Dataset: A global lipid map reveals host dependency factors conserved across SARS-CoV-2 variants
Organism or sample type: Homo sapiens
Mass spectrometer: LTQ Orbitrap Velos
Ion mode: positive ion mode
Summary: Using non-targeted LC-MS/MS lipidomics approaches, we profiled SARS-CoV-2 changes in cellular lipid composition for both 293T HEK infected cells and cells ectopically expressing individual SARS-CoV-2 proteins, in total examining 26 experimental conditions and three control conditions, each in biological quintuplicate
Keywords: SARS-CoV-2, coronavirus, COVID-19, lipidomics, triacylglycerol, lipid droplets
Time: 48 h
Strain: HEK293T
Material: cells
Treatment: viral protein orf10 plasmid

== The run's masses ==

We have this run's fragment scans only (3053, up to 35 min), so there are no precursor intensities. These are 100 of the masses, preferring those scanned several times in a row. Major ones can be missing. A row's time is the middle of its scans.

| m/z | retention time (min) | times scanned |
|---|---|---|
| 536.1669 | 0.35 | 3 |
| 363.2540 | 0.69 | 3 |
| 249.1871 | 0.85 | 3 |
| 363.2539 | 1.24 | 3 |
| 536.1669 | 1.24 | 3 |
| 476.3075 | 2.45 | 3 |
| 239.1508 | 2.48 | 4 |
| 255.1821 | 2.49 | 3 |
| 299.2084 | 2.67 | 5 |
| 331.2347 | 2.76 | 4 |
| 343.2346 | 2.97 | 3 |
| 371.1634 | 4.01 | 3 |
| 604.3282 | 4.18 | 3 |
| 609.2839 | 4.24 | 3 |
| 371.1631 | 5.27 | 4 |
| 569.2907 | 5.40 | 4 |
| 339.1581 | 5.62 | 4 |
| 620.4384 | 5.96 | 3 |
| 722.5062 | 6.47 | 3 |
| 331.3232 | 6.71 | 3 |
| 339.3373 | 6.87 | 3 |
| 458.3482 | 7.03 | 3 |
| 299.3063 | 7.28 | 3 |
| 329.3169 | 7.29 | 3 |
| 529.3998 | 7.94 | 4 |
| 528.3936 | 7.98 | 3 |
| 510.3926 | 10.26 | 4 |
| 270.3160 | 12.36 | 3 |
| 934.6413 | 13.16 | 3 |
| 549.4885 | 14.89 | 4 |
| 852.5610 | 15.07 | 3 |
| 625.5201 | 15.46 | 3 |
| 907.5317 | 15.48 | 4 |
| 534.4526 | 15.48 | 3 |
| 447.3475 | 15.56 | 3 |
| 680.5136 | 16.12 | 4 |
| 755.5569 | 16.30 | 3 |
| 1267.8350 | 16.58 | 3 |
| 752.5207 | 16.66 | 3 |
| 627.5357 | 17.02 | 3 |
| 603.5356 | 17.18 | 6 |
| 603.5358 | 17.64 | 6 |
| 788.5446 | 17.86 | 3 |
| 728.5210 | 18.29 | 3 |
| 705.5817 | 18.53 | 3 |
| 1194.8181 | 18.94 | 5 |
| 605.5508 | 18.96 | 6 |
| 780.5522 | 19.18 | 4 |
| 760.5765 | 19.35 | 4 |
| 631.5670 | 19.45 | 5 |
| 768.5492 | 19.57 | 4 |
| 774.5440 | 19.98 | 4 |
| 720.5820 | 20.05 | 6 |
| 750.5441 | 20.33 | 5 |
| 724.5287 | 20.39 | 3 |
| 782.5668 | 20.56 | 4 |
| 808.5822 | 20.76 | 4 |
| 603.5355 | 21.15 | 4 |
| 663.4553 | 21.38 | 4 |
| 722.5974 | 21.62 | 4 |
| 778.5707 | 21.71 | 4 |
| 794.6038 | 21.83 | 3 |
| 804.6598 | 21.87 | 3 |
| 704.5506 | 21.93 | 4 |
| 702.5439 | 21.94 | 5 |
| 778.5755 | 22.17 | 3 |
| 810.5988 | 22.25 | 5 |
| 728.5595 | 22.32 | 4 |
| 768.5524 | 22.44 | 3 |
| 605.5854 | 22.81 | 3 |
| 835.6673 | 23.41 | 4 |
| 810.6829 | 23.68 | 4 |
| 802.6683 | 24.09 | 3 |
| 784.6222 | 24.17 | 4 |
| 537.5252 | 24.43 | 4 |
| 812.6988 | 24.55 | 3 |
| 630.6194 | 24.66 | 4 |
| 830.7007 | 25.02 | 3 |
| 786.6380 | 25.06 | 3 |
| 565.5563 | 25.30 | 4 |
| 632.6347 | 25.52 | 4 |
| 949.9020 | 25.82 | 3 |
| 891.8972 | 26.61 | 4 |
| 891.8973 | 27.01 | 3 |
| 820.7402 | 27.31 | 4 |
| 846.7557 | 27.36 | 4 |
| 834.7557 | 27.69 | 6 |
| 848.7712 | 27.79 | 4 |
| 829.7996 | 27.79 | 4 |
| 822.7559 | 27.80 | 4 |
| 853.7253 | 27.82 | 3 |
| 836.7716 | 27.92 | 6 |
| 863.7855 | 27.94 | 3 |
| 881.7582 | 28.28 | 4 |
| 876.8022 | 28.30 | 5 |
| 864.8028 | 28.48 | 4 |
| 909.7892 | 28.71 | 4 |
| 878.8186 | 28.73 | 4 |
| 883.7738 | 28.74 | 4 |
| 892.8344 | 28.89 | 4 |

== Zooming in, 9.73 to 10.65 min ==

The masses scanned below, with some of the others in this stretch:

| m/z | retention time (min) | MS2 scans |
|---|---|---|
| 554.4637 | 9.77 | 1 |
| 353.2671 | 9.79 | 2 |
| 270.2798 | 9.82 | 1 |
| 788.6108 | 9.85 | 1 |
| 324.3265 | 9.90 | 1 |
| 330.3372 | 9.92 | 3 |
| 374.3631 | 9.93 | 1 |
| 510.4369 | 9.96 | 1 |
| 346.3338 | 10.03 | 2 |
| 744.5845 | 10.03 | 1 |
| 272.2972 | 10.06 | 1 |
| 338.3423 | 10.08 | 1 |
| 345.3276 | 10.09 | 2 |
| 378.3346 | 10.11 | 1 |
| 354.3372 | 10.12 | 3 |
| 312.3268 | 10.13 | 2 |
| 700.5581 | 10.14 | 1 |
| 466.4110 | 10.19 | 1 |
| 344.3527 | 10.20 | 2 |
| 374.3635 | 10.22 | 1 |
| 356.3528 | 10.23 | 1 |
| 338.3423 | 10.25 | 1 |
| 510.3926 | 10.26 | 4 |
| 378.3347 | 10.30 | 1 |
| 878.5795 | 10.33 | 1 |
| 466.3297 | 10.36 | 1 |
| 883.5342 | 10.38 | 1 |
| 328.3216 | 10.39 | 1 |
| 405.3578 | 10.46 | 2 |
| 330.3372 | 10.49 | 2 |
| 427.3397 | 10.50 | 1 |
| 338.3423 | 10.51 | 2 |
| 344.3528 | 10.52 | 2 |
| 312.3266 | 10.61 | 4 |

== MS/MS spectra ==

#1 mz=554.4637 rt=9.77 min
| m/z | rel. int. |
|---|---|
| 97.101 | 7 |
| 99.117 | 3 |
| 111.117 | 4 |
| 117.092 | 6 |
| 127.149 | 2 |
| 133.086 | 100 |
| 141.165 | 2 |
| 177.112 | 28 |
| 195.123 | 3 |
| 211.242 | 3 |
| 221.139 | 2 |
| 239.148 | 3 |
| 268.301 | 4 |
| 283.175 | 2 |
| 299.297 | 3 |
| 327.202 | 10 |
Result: Ion C29H64NO8+, likely [M+NH4]+ of C29H60O8; structure open. (p = 0.95). Likely class: Organooxygen compounds.
Chance of each structure for C29H60O8 [M+NH4]+: CCCCCCCCCCCCCCCOCCOCCOCCOCCOCCOCCOCCO, p=0.53; none of these, p=0.47
Fragment ions: 327.202 = C14H31O8+; 268.301 = C18H38N+; 117.092 = C6H13O2+; 97.101 = C7H13+

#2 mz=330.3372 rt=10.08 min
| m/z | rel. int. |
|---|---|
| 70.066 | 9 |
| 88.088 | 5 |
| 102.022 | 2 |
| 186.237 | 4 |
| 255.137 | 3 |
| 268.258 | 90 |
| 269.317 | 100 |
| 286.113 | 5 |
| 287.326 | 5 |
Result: Ion C20H44NO2+, likely [M+NH4]+ of C20H40O2; structure open. Some main peaks are unassigned, so the spectrum may be mixed.

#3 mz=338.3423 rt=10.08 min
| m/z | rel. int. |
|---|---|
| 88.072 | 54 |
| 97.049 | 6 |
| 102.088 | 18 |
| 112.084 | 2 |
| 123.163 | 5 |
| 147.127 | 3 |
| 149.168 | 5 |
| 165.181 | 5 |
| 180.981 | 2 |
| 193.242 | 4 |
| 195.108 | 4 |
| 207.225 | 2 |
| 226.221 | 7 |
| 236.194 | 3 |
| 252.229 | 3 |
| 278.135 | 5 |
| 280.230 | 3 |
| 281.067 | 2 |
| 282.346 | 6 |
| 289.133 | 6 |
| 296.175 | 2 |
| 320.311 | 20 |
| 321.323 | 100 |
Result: Ion formula C22H44NO+; adduct and structure open. This scan alone may not settle the call. Some main peaks are unassigned, so the spectrum may be mixed.

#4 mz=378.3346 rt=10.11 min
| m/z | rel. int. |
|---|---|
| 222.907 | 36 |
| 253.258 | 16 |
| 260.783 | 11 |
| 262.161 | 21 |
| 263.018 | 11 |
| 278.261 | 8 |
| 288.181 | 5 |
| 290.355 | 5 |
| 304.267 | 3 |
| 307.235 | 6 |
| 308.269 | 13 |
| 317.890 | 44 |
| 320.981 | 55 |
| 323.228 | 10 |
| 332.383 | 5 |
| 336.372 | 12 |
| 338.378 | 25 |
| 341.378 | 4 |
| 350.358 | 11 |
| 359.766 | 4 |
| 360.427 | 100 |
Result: Ion formula C22H45NNaO2+; adduct and structure open. Another ion of the same compound would help confirm this. Some main peaks are unassigned, so the spectrum may be mixed.

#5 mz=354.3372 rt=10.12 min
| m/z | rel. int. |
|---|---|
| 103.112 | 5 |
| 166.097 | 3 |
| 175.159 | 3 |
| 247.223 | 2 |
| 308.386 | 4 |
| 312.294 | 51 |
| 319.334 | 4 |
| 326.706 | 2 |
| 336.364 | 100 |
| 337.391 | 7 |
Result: Tentative composition C22H44NO2+. Some main peaks are unassigned, so the spectrum may be mixed.

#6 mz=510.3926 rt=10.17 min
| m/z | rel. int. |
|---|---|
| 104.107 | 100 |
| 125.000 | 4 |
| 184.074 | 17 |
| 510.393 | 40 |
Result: Probably LPC O-18:0, C26H56NO6P, as [M+H]+. (p = 0.75).
Fragment ions: 510.393 = precursor; 184.074 = C5H15NO4P+; 104.107 = C5H14NO+

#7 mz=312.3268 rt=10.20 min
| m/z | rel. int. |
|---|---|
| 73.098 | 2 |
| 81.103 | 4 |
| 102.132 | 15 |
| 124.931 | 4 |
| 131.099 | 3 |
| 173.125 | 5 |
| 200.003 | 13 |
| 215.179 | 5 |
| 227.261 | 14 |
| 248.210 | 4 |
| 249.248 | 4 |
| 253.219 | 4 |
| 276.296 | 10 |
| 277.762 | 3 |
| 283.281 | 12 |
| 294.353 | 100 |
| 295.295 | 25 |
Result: Tentative composition C20H42NO+. This scan alone may not settle the call. Some main peaks are unassigned, so the spectrum may be mixed.

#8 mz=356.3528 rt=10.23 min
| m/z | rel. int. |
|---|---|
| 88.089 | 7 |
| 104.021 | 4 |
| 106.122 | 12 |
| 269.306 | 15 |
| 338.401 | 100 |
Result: Ion formula C22H46NO2+; adduct and structure open. Some main peaks are unassigned, so the spectrum may be mixed.

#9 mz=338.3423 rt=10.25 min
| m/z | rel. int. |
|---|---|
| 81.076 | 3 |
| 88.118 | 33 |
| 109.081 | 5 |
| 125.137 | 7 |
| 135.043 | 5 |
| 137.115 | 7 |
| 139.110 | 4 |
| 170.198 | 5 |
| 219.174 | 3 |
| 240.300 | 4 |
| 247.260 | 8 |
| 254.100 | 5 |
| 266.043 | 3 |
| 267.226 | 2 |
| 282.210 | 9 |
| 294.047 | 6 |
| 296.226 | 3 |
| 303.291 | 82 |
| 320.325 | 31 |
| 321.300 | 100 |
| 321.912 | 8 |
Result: Tentative composition C22H44NO+. This scan alone may not settle the call.

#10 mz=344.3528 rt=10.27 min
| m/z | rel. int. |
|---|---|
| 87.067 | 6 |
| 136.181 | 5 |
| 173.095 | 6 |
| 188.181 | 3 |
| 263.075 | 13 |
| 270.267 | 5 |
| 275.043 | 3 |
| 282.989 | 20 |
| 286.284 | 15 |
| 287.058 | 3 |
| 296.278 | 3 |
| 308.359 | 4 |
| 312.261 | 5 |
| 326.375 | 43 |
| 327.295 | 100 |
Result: Tentative composition C21H46NO2+. This scan alone may not settle the call. Some main peaks are unassigned, so the spectrum may be mixed.

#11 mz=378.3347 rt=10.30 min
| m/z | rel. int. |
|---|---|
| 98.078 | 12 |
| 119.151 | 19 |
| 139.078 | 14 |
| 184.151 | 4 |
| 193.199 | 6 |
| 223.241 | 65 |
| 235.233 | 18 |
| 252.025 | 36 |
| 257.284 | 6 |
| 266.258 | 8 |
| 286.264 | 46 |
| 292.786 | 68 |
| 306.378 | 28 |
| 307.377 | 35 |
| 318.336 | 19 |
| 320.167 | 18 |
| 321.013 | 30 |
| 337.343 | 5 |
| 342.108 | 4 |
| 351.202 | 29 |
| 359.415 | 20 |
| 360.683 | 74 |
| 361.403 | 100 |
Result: Ion formula C22H45NNaO2+; adduct and structure open. Another ion of the same compound would help confirm this. Some main peaks are unassigned, so the spectrum may be mixed.

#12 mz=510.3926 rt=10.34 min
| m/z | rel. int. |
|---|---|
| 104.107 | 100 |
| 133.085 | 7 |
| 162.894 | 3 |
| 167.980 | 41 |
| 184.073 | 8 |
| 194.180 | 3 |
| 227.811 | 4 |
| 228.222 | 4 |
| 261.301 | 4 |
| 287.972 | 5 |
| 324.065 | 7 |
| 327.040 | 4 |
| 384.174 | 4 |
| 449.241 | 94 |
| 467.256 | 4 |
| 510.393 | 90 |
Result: Tentative composition C26H57NO6P+. This scan alone may not settle the call.

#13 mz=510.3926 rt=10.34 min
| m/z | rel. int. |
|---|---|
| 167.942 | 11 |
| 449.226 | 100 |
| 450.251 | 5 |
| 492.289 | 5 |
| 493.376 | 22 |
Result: Tentative composition C26H57NO6P+. This scan alone may not settle the call. Some main peaks are unassigned, so the spectrum may be mixed.

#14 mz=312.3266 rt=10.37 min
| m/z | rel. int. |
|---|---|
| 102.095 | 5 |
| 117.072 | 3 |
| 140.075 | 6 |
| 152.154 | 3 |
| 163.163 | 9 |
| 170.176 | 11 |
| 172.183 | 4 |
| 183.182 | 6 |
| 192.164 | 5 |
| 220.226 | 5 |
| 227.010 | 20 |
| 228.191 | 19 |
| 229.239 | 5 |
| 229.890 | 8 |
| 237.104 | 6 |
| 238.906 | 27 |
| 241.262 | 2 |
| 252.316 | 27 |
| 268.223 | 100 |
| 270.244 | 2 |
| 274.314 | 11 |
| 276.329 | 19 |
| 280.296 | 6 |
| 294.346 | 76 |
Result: Tentative composition C20H42NO+. This scan alone may not settle the call. Some main peaks are unassigned, so the spectrum may be mixed.

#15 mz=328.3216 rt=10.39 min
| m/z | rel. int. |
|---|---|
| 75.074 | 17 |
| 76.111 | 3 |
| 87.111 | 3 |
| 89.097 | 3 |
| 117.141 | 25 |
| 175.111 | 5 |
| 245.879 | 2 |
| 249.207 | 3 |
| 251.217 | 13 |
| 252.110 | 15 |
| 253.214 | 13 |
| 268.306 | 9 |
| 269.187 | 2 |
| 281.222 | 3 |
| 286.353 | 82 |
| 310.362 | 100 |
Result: Ion formula C20H42NO2+; adduct and structure open. Some main peaks are unassigned, so the spectrum may be mixed.

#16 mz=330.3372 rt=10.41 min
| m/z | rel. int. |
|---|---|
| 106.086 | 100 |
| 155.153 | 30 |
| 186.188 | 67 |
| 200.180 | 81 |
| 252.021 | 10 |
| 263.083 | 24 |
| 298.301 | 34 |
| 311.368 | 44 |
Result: Ion formula C20H44NO2+; adduct and structure open. Some main peaks are unassigned, so the spectrum may be mixed.

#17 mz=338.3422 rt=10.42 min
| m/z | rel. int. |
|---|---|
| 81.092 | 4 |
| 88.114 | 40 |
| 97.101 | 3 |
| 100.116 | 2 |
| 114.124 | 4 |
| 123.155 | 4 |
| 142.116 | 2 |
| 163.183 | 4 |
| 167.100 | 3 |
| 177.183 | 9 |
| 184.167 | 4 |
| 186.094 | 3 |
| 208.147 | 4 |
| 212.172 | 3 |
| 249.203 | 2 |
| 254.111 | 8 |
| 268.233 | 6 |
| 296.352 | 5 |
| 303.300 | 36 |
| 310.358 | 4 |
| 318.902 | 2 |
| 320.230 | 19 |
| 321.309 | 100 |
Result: Tentative composition C22H44NO+. Some main peaks are unassigned, so the spectrum may be mixed.

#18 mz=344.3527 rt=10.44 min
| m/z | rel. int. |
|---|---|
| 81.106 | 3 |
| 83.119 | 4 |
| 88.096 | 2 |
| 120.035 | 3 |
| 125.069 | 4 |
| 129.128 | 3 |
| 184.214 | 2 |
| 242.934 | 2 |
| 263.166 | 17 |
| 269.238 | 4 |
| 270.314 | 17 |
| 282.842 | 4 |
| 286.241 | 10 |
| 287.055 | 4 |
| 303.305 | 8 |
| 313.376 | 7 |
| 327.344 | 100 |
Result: Tentative composition C21H46NO2+. Some main peaks are unassigned, so the spectrum may be mixed.

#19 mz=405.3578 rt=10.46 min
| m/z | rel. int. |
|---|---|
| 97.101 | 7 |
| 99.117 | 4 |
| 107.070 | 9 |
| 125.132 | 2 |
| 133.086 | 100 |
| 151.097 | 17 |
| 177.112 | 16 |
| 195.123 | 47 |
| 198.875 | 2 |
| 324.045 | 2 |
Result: Ion C23H49O5+, likely [M+H]+ of C23H48O5; structure open. (p = 0.99). Likely class: Organooxygen compounds.
Fragment ions: 195.123 = C8H19O5+; 151.097 = C6H15O4+; 107.070 = C4H11O3+; 99.117 = C7H15+; 97.101 = C7H13+

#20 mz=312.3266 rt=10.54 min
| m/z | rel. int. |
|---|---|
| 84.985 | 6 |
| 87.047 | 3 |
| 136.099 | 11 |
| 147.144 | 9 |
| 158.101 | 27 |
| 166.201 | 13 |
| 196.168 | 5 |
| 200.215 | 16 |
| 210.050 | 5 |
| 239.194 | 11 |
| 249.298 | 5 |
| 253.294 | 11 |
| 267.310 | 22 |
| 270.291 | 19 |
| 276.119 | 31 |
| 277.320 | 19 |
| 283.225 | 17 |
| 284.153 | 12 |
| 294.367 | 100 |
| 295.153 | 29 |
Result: Ion formula C20H42NO+; adduct and structure open. This scan alone may not settle the call. Some main peaks are unassigned, so the spectrum may be mixed.

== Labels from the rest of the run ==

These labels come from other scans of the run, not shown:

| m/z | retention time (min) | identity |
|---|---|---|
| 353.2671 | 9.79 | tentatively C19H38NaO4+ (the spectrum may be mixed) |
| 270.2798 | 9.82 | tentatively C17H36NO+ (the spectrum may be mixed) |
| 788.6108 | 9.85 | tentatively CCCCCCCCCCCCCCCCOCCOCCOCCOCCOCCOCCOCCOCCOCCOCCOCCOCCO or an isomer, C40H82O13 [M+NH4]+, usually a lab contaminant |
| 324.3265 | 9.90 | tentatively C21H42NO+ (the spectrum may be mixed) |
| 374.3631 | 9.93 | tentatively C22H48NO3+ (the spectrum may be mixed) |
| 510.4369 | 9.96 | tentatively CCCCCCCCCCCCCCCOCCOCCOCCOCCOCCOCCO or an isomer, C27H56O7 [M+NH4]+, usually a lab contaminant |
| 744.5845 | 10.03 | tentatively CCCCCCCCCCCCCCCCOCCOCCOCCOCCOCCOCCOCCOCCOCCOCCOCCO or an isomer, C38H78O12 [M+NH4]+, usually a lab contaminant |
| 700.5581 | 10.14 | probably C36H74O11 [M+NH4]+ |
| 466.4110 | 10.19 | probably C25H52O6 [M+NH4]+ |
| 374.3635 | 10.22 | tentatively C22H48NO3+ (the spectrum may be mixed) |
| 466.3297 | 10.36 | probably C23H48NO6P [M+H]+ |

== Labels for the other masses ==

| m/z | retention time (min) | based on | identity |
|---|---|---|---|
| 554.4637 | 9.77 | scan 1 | probably C29H60O8 [M+NH4]+ |
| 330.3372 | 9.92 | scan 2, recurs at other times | probably C20H40O2 [M+NH4]+ (the spectrum may be mixed) (perhaps background, or a peak's tail) |
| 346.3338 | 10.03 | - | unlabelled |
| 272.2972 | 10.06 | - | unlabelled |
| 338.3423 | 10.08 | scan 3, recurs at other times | probably C22H44NO+ (the spectrum may be mixed) (perhaps background, or a peak's tail) |
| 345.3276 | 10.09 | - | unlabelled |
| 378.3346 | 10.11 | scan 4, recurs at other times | probably C22H45NNaO2+ (the spectrum may be mixed) (perhaps background, or a peak's tail) |
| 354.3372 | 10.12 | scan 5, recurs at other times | tentatively C22H44NO2+ (the spectrum may be mixed) (perhaps background, or a peak's tail) |
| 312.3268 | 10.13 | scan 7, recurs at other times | tentatively C20H42NO+ (the spectrum may be mixed) (perhaps background, or a peak's tail) |
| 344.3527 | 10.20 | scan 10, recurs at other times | tentatively C21H46NO2+ (the spectrum may be mixed) (perhaps background, or a peak's tail) |
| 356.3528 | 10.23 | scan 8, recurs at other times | probably C22H46NO2+ (the spectrum may be mixed) (perhaps background, or a peak's tail) |
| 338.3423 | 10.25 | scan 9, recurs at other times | tentatively C22H44NO+ (perhaps background, or a peak's tail) |
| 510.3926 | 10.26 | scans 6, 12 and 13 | likely LPC O-18:0, C26H56NO6P [M+H]+ |
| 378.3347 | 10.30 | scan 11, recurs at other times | probably C22H45NNaO2+ (the spectrum may be mixed) (perhaps background, or a peak's tail) |
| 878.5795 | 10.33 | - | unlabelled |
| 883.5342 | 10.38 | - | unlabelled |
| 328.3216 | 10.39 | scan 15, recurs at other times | probably C20H42NO2+ (the spectrum may be mixed) (perhaps background, or a peak's tail) |
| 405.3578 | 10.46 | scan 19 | probably C23H48O5 [M+H]+ |
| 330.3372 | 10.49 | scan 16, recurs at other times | probably C20H44NO2+ (the spectrum may be mixed) (perhaps background, or a peak's tail) |
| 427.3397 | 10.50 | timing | probably [M+Na]+ of the molecule that gives 405.3578 (C23H48O5) |
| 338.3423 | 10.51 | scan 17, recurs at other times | tentatively C22H44NO+ (the spectrum may be mixed) (perhaps background, or a peak's tail) |
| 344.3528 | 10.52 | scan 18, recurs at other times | tentatively C21H46NO2+ (the spectrum may be mixed) (perhaps background, or a peak's tail) |
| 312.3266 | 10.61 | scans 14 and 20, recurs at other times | tentatively C20H42NO+ (the spectrum may be mixed) (perhaps background, or a peak's tail) |

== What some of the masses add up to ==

- At 10.46 min, 2 masses probably come from one molecule, C23H48O5: 405.3578 [M+H]+ and 427.3397 [M+Na]+.